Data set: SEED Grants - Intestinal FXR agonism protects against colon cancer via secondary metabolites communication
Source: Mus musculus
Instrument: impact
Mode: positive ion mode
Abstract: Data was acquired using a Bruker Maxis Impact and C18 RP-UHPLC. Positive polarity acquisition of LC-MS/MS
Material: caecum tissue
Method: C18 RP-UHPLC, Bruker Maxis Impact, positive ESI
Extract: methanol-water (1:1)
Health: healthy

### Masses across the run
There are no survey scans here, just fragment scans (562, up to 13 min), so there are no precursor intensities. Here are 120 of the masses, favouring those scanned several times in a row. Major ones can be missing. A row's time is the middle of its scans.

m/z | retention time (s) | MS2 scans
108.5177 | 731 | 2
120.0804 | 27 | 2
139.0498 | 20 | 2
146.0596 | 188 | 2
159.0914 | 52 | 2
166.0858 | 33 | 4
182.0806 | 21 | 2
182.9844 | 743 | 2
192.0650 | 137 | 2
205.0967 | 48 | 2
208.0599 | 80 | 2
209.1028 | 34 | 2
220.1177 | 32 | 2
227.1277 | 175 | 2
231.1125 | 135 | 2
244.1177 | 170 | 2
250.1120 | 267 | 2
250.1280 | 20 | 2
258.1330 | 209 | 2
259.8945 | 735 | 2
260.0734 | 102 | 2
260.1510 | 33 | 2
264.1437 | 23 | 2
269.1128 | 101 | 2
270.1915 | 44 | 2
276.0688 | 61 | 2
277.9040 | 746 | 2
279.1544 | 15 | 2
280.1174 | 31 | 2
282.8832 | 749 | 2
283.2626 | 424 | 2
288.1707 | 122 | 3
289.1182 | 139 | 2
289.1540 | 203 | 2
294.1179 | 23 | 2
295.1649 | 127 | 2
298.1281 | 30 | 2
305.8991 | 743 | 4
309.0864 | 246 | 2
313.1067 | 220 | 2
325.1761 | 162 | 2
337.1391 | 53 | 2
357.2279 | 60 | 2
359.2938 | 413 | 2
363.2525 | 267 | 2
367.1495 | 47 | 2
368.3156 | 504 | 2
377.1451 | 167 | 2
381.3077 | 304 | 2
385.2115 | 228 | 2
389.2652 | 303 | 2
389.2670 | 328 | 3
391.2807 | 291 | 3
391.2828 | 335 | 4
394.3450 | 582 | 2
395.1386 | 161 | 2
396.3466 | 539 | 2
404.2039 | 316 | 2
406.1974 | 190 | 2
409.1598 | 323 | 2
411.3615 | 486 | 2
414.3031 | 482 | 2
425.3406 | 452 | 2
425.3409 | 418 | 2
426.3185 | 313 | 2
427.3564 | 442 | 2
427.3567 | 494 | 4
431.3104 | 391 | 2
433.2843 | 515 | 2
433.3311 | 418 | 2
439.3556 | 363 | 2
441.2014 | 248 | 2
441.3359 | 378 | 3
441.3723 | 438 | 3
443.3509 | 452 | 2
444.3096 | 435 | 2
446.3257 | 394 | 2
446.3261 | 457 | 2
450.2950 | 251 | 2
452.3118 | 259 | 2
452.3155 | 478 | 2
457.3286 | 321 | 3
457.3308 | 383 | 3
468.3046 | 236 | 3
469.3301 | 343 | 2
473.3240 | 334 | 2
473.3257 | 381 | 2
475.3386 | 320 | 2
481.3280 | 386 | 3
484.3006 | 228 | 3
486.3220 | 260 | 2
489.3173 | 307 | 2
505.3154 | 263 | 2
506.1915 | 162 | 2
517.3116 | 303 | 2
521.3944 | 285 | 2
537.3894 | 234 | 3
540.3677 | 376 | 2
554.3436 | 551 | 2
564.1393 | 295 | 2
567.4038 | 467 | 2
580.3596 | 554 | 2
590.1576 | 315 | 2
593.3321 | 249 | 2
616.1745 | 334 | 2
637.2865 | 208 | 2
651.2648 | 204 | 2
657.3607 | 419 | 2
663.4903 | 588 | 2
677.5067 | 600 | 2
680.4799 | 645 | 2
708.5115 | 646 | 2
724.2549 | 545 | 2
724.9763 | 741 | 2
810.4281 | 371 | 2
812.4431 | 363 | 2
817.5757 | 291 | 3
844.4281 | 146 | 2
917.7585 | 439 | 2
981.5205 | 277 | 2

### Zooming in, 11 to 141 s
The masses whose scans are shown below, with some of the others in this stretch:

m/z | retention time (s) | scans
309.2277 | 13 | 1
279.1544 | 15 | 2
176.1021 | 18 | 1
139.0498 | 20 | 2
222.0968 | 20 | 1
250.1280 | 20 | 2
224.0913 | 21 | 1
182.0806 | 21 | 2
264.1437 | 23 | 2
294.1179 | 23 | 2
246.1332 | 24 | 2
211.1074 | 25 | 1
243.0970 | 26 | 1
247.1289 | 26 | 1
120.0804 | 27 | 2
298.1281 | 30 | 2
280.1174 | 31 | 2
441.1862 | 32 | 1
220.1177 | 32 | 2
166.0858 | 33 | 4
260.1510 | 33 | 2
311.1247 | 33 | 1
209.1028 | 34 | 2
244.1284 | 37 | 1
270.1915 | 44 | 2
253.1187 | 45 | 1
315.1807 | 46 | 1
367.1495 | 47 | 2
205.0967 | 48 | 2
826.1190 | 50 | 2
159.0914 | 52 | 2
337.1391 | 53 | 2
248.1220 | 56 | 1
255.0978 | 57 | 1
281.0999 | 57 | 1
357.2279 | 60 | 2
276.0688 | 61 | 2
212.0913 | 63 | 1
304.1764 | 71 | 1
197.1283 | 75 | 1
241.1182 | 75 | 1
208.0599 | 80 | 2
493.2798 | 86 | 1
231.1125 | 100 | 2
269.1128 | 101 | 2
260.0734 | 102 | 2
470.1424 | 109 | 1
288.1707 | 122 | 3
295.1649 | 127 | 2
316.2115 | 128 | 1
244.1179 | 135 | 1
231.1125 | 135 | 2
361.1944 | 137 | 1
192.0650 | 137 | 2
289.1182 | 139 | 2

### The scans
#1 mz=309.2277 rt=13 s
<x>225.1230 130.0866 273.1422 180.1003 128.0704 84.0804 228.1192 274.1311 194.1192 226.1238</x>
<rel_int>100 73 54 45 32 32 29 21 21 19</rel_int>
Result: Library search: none. No confident formula. By mass alone: 130.0866 C6H12NO2+, 84.0804 C5H10N+.

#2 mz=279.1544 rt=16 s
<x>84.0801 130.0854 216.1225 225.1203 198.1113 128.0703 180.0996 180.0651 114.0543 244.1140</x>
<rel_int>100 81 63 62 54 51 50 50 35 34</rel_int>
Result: Likely formula C11H22N2O6 ([M+H]+, ion C11H23N2O6+). Likely class: Carboxylic acids and derivatives.
Possible structures for C11H22N2O6 [M+H]+ (probability):
- NC(CCCCNCC(=O)C(O)C(O)CO)C(=O)O, p=0.35
- NC(CCCCNCC1(O)OCC(O)C1O)C(=O)O, p=0.11
- other, p=0.54
Fragment ions:
- 84.0801 = C5H10N+ loss of C6H13NO6
- 114.0543 = C5H8NO2+ loss of C6H15NO4
- 128.0703 = C6H10NO2+ loss of C5H13NO4
- 130.0854 = C6H12NO2+ loss of C5H11NO4
- 180.0651 = C9H10NO3+
- 198.1113 = C10H16NO3+
- 216.1225 = C10H18NO4+ loss of CH5NO2

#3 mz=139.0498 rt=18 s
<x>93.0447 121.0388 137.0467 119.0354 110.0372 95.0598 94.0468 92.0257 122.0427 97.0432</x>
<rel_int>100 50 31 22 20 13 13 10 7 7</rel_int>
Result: Likely Urocanic acid, O=C(O)C=Cc1cnc[nH]1 (C6H6N2O2, [M+H]+). Likely class: Azoles.
Possible structures for C6H6N2O2 [M+H]+ (probability):
- Urocanic acid, O=C(O)C=Cc1cnc[nH]1, p=0.83
- 2-(1H-pyrimidin-6-ylidene)acetic acid, O=C(O)C=C1C=CN=CN1, p=0.06
- other, p=0.11
Fragment ions:
- 93.0447 = C5H5N2+ loss of CH2O2
- 95.0598 = C5H7N2+ loss of CO2
- 121.0388 = C6H5N2O+ loss of H2O

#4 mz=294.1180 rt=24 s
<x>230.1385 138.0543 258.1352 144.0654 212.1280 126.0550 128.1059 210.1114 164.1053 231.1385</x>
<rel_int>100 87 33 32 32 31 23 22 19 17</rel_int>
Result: Ion formula C11H20NO8+; adduct and structure open.

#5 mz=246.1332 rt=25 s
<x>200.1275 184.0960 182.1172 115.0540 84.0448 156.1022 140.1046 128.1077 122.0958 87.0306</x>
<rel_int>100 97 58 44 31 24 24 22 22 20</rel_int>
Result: Likely formula C11H19NO5 ([M+H]+, ion C11H20NO5+). Likely class: Carboxylic acids and derivatives.
Possible structures for C11H19NO5 [M+H]+ (probability):
- CC(C)CC(C(=O)O)N1CC(O)CC1C(=O)O, p=0.31
- CCC(C)C(C(=O)O)N1CC(O)CC1C(=O)O (in silico), p=0.03
- other, p=0.66
Fragment ions:
- 84.0448 = C4H6NO+ loss of C7H14O4
- 115.0540 = C9H7+
- 122.0958 = C8H12N+ loss of C3H8O5
- 156.1022 = C8H14NO2+ loss of C3H6O3
- 182.1172 = C10H16NO2+ loss of CH2O2 + H2O
- 184.0960 = C9H14NO3+ loss of C2H6O2
- 200.1275 = C10H18NO3+ loss of CH2O2

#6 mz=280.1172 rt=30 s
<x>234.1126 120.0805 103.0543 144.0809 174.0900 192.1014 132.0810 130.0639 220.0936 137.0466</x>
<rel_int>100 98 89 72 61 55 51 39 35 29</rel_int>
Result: Likely formula C14H17NO5 ([M+H]+, ion C14H18NO5+). Likely class: Carboxylic acids and derivatives.
Fragment ions:
- 103.0543 = C8H7+ loss of C6H11NO5
- 120.0805 = C8H10N+ loss of C6H8O5
- 130.0639 = C9H8N+ loss of C5H10O5
- 132.0810 = C9H10N+ loss of C5H8O5
- 137.0466 = C7H7NO2+•
- 144.0809 = C10H10N+ loss of C4H8O5
- 174.0900 = C11H12NO+ loss of C3H6O4
- 192.1014 = C11H14NO2+ loss of C3H4O3
- 234.1126 = C13H16NO3+ loss of CH2O2

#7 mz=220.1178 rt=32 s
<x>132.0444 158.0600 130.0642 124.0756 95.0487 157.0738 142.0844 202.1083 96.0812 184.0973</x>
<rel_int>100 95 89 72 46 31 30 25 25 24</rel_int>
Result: Likely pantothenic acid, CC(C)(CO)C(O)C(=O)NCCC(=O)O (C9H17NO5, [M+H]+).
Possible structures for C9H17NO5 [M+H]+ (probability):
- pantothenic acid, CC(C)(CO)C(O)C(=O)NCCC(=O)O, p=0.79
- 3-[(3,5-dihydroxy-3-methylpentanoyl)amino]propanoic acid, CC(O)(CCO)CC(=O)NCCC(=O)O, p=0.03
- other, p=0.18
Fragment ions:
- 95.0487 = C6H7O+
- 96.0812 = C6H10N+ loss of C3H8O5
- 124.0756 = C7H10NO+
- 130.0642 = C9H8N+
- 132.0444 = C8H6NO+
- 184.0973 = C9H14NO3+ loss of 2 H2O

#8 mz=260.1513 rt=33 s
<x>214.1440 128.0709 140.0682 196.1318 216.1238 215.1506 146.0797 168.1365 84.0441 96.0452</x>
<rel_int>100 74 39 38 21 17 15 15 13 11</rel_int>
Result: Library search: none. No confident formula. By mass alone: 128.0709 C6H10NO2+, 84.0441 C4H6NO+.

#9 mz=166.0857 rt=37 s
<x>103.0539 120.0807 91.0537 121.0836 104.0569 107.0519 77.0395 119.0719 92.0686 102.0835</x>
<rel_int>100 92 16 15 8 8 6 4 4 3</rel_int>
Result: Likely Phenylalanine, NC(Cc1ccccc1)C(=O)O (C9H11NO2, [M+H]+). Likely class: Carboxylic acids and derivatives. This scan alone may not settle the call.
Possible structures for C9H11NO2 [M+H]+ (probability):
- Phenylalanine, NC(Cc1ccccc1)C(=O)O, p=0.89
- other, p=0.11
Fragment ions:
- 91.0537 = C7H7+ benzyl/tropylium
- 103.0539 = C8H7+ loss of CH5NO2
- 120.0807 = C8H10N+ phenylalanine immonium

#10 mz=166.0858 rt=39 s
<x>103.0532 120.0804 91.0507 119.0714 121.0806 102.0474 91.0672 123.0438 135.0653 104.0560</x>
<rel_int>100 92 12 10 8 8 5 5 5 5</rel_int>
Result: Likely Phenylalanine, NC(Cc1ccccc1)C(=O)O (C9H11NO2, [M+H]+). Likely class: Carboxylic acids and derivatives. This scan alone may not settle the call.
Possible structures for C9H11NO2 [M+H]+ (probability):
- Phenylalanine, NC(Cc1ccccc1)C(=O)O, p=0.86
- other, p=0.14
Fragment ions:
- 103.0532 = C8H7+ loss of CH5NO2
- 120.0804 = C8H10N+ phenylalanine immonium
- 123.0438 = C7H7O2+ loss of C2H5N

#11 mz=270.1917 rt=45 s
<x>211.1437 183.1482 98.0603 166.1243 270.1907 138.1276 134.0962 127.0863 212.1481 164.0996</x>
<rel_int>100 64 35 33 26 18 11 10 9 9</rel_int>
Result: [M+H]+ of C12H23N5O2; a weak lead is cyclo(L-Leu-Arg), CC(C)CC1NC(=O)C(CCCNC(=N)N)NC1=O or something close to it. Likely class: Carboxylic acids and derivatives.
Possible structures for C12H23N5O2 [M+H]+ (probability):
- cyclo(L-Leu-Arg), CC(C)CC1NC(=O)C(CCCNC(=N)N)NC1=O, p=0.40
- CCC(C)C1NC(=O)C(CCCNC(=N)N)NC1=O (in silico), p=0.06
- other, p=0.54
Fragment ions:
- 98.0603 = C5H8NO+ loss of C7H16N4O
- 127.0863 = C6H11N2O+ loss of C6H13N3O
- 134.0962 = C9H12N+ loss of C3H12N4O2
- 138.1276 = C9H16N+ loss of C3H8N4O2
- 183.1482 = C10H19N2O+ loss of C2H5N3O
- 211.1437 = C11H19N2O2+ loss of CH5N3
- 270.1907 = C12H24N5O2+ (precursor)

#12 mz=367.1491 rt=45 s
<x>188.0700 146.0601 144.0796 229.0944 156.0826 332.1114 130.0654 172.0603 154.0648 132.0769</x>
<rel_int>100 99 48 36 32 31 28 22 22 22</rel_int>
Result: Formula C17H22N2O7, ion [M+H]+. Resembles 1-beta-D-Glucopyranosyl-L-tryptophan (NC(Cc1cn(C2OC(CO)C(O)C(O)C2O)c2ccccc12)C(=O)O) but not peak for peak; possibly an isomer. Compound class: Nucleoside and nucleotide analogues.
Fragment ions:
- 130.0654 = C9H8N+
- 144.0796 = C10H10N+
- 146.0601 = C9H8NO+
- 172.0603 = C7H10NO4+ loss of C10H13NO3
- 188.0700 = C11H10NO2+ loss of C6H13NO5
- 229.0944 = C10H15NO5+•
- 332.1114 = C17H18NO6+ loss of H2O + NH3

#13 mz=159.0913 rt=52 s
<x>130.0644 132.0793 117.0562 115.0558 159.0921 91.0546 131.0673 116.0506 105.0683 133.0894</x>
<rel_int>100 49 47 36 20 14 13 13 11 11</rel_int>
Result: Likely formula C10H10N2 ([M+H]+, ion C10H11N2+). Likely class: Indoles and derivatives. This scan alone may not settle the call.
Possible structures for C10H10N2 [M+H]+ (probability):
- 1,2,3,4-tetrahydropyrrolo[2,3-b]indole, c1ccc2c3c([nH]c2c1)NCC3, p=0.35
- 3-(aziridin-2-yl)-1H-indole, c1ccc2c(C3CN3)c[nH]c2c1, p=0.13
- 2-(1H-indol-3-yl)ethanimine, N=CCc1c[nH]c2ccccc12, p=0.07
- other, p=0.45
Fragment ions:
- 91.0546 = C7H7+ loss of C3H4N2
- 117.0562 = C8H7N+•
- 130.0644 = C9H8N+ loss of CH3N

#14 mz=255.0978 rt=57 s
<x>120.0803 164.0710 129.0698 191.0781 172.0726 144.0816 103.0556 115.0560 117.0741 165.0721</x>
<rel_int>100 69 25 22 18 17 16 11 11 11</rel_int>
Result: Ion formula probably C11H15N2O5+.
Fragment ions:
- 120.0803 = C8H10N+ loss of C3H5NO5
- 129.0698 = C10H9+ loss of CH6N2O5
- 164.0710 = C9H10NO2+ loss of C2H5NO3

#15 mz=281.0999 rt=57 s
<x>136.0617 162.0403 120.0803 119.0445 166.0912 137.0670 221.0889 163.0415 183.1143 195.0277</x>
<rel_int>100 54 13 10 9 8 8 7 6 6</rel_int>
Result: Ion formula probably C10H13N6O4+.
Fragment ions:
- 119.0445 = C3H7N2O3+ loss of C7H6N4O
- 136.0617 = C5H6N5+ loss of C5H7NO4
- 162.0403 = C6H4N5O+ loss of C4H9NO3

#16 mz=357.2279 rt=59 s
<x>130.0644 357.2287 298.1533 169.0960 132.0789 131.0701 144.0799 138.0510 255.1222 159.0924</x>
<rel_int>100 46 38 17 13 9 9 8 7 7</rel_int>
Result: Ion formula probably C20H29N4O2+.
Fragment ions:
- 130.0644 = C9H8N+
- 144.0799 = C10H10N+
- 169.0960 = C8H13N2O2+ loss of C12H16N2
- 255.1222 = C14H15N4O+ loss of C6H14O
- 298.1533 = C17H20N3O2+ loss of C3H9N
- 357.2287 = C20H29N4O2+ (precursor)

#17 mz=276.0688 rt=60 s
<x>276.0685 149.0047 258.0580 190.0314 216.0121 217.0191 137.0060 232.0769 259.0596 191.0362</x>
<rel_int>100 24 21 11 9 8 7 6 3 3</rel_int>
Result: Likely formula C14H13NO3S ([M+H]+, ion C14H14NO3S+).
Fragment ions:
- 137.0060 = C7H5OS+ loss of C7H9NO2
- 149.0047 = C8H5OS+ loss of C6H9NO2
- 190.0314 = C10H8NOS+ loss of C4H6O2
- 217.0191 = C11H7NO2S+•
- 258.0580 = C14H12NO2S+ loss of H2O
- 276.0685 = C14H14NO3S+ (precursor)

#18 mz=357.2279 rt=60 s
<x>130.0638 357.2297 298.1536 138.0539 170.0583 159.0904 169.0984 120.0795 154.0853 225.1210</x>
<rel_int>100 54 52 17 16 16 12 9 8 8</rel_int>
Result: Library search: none. Candidate ion formulas, none certain: C20H29N4O2+, score 0.24. Neutral losses: C3H9N to 298.1536. By mass alone: 159.0904 C10H11N2+.

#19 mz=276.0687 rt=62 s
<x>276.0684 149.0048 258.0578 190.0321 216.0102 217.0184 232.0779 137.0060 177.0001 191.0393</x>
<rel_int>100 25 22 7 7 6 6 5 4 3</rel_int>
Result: Likely formula C14H13NO3S ([M+H]+, ion C14H14NO3S+).
Fragment ions:
- 137.0060 = C7H5OS+ loss of C7H9NO2
- 149.0048 = C8H5OS+ loss of C6H9NO2
- 177.0001 = C9H5O2S+ loss of C5H9NO
- 190.0321 = C10H8NOS+ loss of C4H6O2
- 191.0393 = C10H9NOS+•
- 216.0102 = C11H6NO2S+ loss of C3H8O
- 217.0184 = C11H7NO2S+•
- 232.0779 = C13H14NOS+ loss of CO2
- 258.0578 = C14H12NO2S+ loss of H2O
- 276.0684 = C14H14NO3S+ (precursor)

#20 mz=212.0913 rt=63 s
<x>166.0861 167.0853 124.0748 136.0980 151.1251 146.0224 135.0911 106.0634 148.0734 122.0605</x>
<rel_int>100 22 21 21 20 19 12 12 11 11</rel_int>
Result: Likely formula C10H13NO4 ([M+H]+, ion C10H14NO4+).
Fragment ions:
- 122.0605 = C7H8NO+ loss of C3H6O3
- 124.0748 = C7H10NO+ loss of C3H4O3
- 166.0861 = C9H12NO2+ loss of CH2O2

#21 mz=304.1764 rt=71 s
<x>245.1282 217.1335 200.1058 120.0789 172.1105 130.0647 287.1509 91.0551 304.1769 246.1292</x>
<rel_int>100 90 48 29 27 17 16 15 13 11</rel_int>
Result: Likely N=C(N)NCCCC1NC(=O)C(Cc2ccccc2)NC1=O or a close isomer (C15H21N5O2, [M+H]+). Likely class: Carboxylic acids and derivatives.
Fragment ions:
- 130.0647 = C9H8N+ loss of C6H14N4O2
- 172.1105 = C12H14N+ loss of C3H8N4O2
- 200.1058 = C13H14NO+ loss of C2H8N4O
- 217.1335 = C13H17N2O+ loss of C2H5N3O
- 245.1282 = C14H17N2O2+ loss of CH5N3
- 287.1509 = C15H19N4O2+ loss of NH3
- 304.1769 = C15H22N5O2+ (precursor)

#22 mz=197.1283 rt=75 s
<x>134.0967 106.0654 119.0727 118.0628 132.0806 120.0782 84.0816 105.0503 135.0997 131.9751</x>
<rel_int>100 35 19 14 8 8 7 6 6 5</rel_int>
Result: [M+H]+ of C10H16N2O2; best candidate, uncertain: alpha-Amino-1H-pyrrole-1-hexanoic acid, NC(CCCCn1cccc1)C(=O)O. Likely class: Carboxylic acids and derivatives. This scan alone may not settle the call.
Possible structures for C10H16N2O2 [M+H]+ (probability):
- alpha-Amino-1H-pyrrole-1-hexanoic acid, NC(CCCCn1cccc1)C(=O)O, p=0.54
- 2-amino-6-(1H-pyrrol-2-yl)hexanoic acid, NC(CCCCc1ccc[nH]1)C(=O)O, p=0.04
- other, p=0.42
Fragment ions:
- 106.0654 = C7H8N+ loss of C3H9NO2
- 119.0727 = C8H9N+•
- 132.0806 = C9H10N+
- 134.0967 = C9H12N+ loss of CH5NO2

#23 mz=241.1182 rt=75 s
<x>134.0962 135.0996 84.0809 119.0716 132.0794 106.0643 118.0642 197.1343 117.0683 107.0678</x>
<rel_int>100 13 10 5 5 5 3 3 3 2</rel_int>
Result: Ion formula probably C11H17N2O4+. This scan alone may not settle the call.
Fragment ions:
- 84.0809 = C5H10N+ loss of C6H7NO4
- 106.0643 = C7H8N+ loss of C4H9NO4
- 134.0962 = C9H12N+ loss of C2H5NO4

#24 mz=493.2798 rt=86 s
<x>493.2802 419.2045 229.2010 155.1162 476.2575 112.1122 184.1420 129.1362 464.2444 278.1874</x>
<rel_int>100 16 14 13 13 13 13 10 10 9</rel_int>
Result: Ion formula probably C28H37N4O4+. This spectrum alone may not be enough to confirm it.

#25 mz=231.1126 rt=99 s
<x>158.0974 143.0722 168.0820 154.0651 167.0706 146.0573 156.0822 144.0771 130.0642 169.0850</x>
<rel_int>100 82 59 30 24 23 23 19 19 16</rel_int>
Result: Ion formula C13H15N2O2+; adduct and structure open. This scan alone may not settle the call.

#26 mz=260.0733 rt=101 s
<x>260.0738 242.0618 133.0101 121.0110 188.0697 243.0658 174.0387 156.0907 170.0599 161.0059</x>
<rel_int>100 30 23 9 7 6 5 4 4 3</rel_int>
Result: Likely formula C14H13NO2S ([M+H]+, ion C14H14NO2S+).
Possible structures for C14H13NO2S [M+H]+ (probability):
- CC1CC1c1nc(-c2ccccc2)c(C(=O)O)s1, p=0.04
- CC1(c2nc(-c3ccccc3)c(C(=O)O)s2)CC1, p=0.03
- O=C(O)c1nc(CC2CC2)sc1-c1ccccc1, p=0.03
- other, p=0.90
Fragment ions:
- 121.0110 = C7H5S+ loss of C7H9NO2
- 133.0101 = C8H5S+ loss of C6H9NO2
- 161.0059 = C9H5OS+ loss of C5H9NO
- 170.0599 = C11H8NO+ loss of C3H6OS
- 188.0697 = C11H10NO2+ loss of C3H4S
- 242.0618 = C14H12NOS+ loss of H2O
- 260.0738 = C14H14NO2S+ (precursor)

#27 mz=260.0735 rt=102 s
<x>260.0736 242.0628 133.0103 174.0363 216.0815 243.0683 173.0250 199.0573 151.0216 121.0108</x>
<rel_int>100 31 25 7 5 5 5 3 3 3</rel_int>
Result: [M+H]+ of C14H13NO2S; best candidate, uncertain: O=C(O)c1nc(CC2CC2)sc1-c1ccccc1.
Possible structures for C14H13NO2S [M+H]+ (probability):
- O=C(O)c1nc(CC2CC2)sc1-c1ccccc1, p=0.55
- O=C(O)c1sc(CC2CC2)nc1-c1ccccc1, p=0.08
- CC1CC1c1nc(-c2ccccc2)c(C(=O)O)s1, p=0.07
- other, p=0.30
Fragment ions:
- 121.0108 = C7H5S+ loss of C7H9NO2
- 133.0103 = C8H5S+ loss of C6H9NO2
- 151.0216 = C8H7OS+ loss of C6H7NO
- 174.0363 = C10H8NS+ loss of C4H6O2
- 199.0573 = C13H11S+ loss of CH3NO2
- 242.0628 = C14H12NOS+ loss of H2O
- 260.0736 = C14H14NO2S+ (precursor)

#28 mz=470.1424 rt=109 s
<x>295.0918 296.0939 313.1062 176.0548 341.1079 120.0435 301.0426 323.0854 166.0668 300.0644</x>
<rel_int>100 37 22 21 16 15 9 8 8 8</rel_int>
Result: Likely formula C20H19N7O7 ([M+H]+, ion C20H20N7O7+). Likely class: Carboxylic acids and derivatives.
Fragment ions:
- 120.0435 = C7H6NO+
- 176.0548 = C6H10NO5+
- 323.0854 = C14H15N2O7+ loss of C6H5N5

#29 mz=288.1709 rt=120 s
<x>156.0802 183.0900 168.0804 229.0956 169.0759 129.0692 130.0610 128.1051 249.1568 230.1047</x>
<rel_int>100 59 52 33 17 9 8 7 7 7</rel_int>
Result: Ion formula probably C16H22N3O2+.
Fragment ions:
- 129.0692 = C10H9+ loss of C6H13N3O2
- 130.0610 = C4H8N3O2+ loss of C12H14
- 156.0802 = C11H10N+ loss of C5H12N2O2
- 168.0804 = C12H10N+ loss of C4H12N2O2
- 169.0759 = C11H9N2+ loss of C5H13NO2
- 183.0900 = C12H11N2+ loss of C4H11NO2
- 229.0956 = C13H13N2O2+ loss of C3H9N

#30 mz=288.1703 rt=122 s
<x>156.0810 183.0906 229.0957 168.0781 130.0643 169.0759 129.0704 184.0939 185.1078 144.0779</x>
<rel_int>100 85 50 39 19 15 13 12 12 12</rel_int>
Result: Ion formula probably C16H22N3O2+.
Fragment ions:
- 129.0704 = C10H9+ loss of C6H13N3O2
- 130.0643 = C9H8N+ loss of C7H14N2O2
- 156.0810 = C11H10N+ loss of C5H12N2O2
- 169.0759 = C11H9N2+ loss of C5H13NO2
- 183.0906 = C12H11N2+ loss of C4H11NO2
- 185.1078 = C12H13N2+ loss of C4H9NO2
- 229.0957 = C13H13N2O2+ loss of C3H9N

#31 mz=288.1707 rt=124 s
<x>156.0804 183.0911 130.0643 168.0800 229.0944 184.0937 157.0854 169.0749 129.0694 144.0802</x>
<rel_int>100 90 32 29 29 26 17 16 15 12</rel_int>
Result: Ion formula probably C16H22N3O2+.
Fragment ions:
- 129.0694 = C10H9+ loss of C6H13N3O2
- 130.0643 = C9H8N+ loss of C7H14N2O2
- 144.0802 = C10H10N+ loss of C6H12N2O2
- 156.0804 = C11H10N+ loss of C5H12N2O2
- 168.0800 = C12H10N+ loss of C4H12N2O2
- 169.0749 = C11H9N2+ loss of C5H13NO2
- 183.0911 = C12H11N2+ loss of C4H11NO2

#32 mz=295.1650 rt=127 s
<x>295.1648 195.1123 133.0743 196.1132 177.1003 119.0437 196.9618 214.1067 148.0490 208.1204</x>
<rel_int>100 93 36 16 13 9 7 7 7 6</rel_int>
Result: Ion formula probably C15H23N2O4+.
Fragment ions:
- 195.1123 = C10H15N2O2+ loss of C5H8O2
- 214.1067 = C10H16NO4+ loss of C5H7N
- 295.1648 = C15H23N2O4+ (precursor)

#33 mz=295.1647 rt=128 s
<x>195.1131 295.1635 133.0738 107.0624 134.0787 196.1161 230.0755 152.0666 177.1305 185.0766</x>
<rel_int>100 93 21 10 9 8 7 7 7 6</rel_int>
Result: Likely formula C15H22N2O4 ([M+H]+, ion C15H23N2O4+).
Fragment ions:
- 195.1131 = C10H15N2O2+ loss of C5H8O2
- 295.1635 = C15H23N2O4+ (precursor)

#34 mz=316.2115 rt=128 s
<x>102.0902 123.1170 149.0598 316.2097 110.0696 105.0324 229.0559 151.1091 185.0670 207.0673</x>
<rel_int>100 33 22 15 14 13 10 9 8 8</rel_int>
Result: Likely formula C16H29NO5 ([M+H]+, ion C16H30NO5+). This scan alone may not settle the call.
Possible structures for C16H29NO5 [M+H]+ (probability):
- COC(=O)CCC(=O)OCCN1C(C)(C)CC(O)CC1(C)C, p=0.09
- CC1(C)CC(OC(=O)CCCC(=O)O)CC(C)(C)N1CCO (in silico), p=0.03
- other, p=0.88
Fragment ions:
- 102.0902 = C5H12NO+
- 105.0324 = C7H5O+
- 123.1170 = C9H15+ loss of C7H15NO5
- 149.0598 = C9H9O2+
- 316.2097 = C16H30NO5+ (precursor)

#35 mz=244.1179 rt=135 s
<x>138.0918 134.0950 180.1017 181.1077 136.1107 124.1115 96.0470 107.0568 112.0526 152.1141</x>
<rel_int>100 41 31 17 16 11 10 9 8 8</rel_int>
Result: Ion formula probably C11H18NO5+.
Possible structures for C11H17NO5 [M+H]+ (probability):
- CC1(O)N(CC(=O)O)C(=O)OC12CCCCC2, p=0.15
- C=C(C)C12COC(O1)C(NC(C)=O)C(O)C2O, p=0.03
- other, p=0.82
Fragment ions:
- 124.1115 = C8H14N+ loss of C3H4O5
- 138.0918 = C8H12NO+ loss of C3H6O4
- 180.1017 = C10H14NO2+ loss of CH2O2 + H2O

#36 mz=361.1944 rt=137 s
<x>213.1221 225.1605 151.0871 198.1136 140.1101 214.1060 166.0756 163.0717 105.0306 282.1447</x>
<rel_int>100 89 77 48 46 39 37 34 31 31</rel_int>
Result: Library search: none. No confident formula.

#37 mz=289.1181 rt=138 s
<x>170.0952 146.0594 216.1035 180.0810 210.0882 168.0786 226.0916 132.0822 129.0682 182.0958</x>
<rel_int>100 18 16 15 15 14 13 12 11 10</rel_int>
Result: Likely formula C15H16N2O4 ([M+H]+, ion C15H17N2O4+). This scan alone may not settle the call.
Possible structures for C15H16N2O4 [M+H]+ (probability):
- O=C(O)CCC1NC(C(=O)O)Cc2c1[nH]c1ccccc21, p=0.10
- O=C(O)CCC1(C(=O)O)NCCc2c1[nH]c1ccccc21, p=0.03
- other, p=0.87
Fragment ions:
- 146.0594 = C9H8NO+ loss of C6H9NO3
- 168.0786 = C9H12O3+•
- 170.0952 = C12H12N+ loss of C3H5NO4
- 180.0810 = C13H10N+ loss of C2H7NO4
- 182.0958 = C13H12N+ loss of C2H5NO4
- 210.0882 = C11H14O4+•

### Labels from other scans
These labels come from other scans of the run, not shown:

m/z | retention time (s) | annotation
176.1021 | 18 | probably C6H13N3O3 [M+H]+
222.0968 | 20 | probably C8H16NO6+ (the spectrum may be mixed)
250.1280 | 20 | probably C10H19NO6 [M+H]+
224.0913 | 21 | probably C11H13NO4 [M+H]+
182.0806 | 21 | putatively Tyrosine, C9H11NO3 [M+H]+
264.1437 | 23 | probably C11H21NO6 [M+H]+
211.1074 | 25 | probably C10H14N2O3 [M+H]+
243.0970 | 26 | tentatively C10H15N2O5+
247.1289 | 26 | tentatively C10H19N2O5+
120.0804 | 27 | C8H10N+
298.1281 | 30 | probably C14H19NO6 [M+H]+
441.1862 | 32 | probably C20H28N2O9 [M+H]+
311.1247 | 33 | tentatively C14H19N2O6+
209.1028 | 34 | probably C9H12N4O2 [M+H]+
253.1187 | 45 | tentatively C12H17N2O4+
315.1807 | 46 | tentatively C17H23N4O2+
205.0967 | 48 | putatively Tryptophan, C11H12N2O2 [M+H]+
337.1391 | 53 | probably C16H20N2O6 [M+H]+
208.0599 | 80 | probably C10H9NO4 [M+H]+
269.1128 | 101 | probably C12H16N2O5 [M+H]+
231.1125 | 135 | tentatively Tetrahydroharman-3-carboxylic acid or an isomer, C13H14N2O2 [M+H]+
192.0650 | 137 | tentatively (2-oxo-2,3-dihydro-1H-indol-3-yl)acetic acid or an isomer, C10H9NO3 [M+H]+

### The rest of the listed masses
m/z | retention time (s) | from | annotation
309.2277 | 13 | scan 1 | no label
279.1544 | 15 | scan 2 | probably C11H22N2O6 [M+H]+
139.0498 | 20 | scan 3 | likely Urocanic acid, C6H6N2O2 [M+H]+
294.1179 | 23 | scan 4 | probably C11H20NO8+
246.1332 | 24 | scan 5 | probably C11H19NO5 [M+H]+
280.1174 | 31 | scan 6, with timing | probably [M+H-H2O]+ of the molecule that gives 298.1281 (C14H19NO6)
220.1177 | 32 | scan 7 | likely pantothenic acid, C9H17NO5 [M+H]+
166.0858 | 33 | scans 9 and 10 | likely Phenylalanine, C9H11NO2 [M+H]+
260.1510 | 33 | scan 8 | no label
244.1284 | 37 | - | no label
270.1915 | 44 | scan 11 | tentatively cyclo(L-Leu-Arg) or an isomer, C12H23N5O2 [M+H]+
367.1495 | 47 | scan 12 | tentatively 1-beta-D-Glucopyranosyl-L-tryptophan or an isomer, C17H22N2O7 [M+H]+
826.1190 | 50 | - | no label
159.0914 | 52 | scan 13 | probably C10H10N2 [M+H]+
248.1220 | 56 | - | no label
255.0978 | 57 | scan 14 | tentatively C11H15N2O5+
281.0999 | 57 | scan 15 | tentatively C10H13N6O4+
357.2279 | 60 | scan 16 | tentatively C20H29N4O2+
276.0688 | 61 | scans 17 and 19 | probably C14H13NO3S [M+H]+
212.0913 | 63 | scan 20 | probably C10H13NO4 [M+H]+
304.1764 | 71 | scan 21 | likely N=C(N)NCCCC1NC(=O)C(Cc2ccccc2)NC1=O or an isomer, C15H21N5O2 [M+H]+
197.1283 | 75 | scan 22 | tentatively alpha-Amino-1H-pyrrole-1-hexanoic acid, C10H16N2O2 [M+H]+
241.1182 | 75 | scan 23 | tentatively C11H17N2O4+
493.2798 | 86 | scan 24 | tentatively C28H37N4O4+
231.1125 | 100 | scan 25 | probably C13H15N2O2+
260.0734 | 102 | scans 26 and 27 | tentatively O=C(O)c1nc(CC2CC2)sc1-c1ccccc1, C14H13NO2S [M+H]+
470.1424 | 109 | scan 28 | probably C20H19N7O7 [M+H]+
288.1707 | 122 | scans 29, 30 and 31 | tentatively C16H22N3O2+
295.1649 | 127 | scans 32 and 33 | probably C15H22N2O4 [M+H]+
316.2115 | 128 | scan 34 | probably C16H29NO5 [M+H]+
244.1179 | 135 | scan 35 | tentatively C11H18NO5+
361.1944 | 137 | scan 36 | no label
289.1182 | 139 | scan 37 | probably C15H16N2O4 [M+H]+

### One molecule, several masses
- At 30 s, 2 masses probably come from one molecule, C14H19NO6: 298.1281 [M+H]+ and 280.1174 [M+H-H2O]+.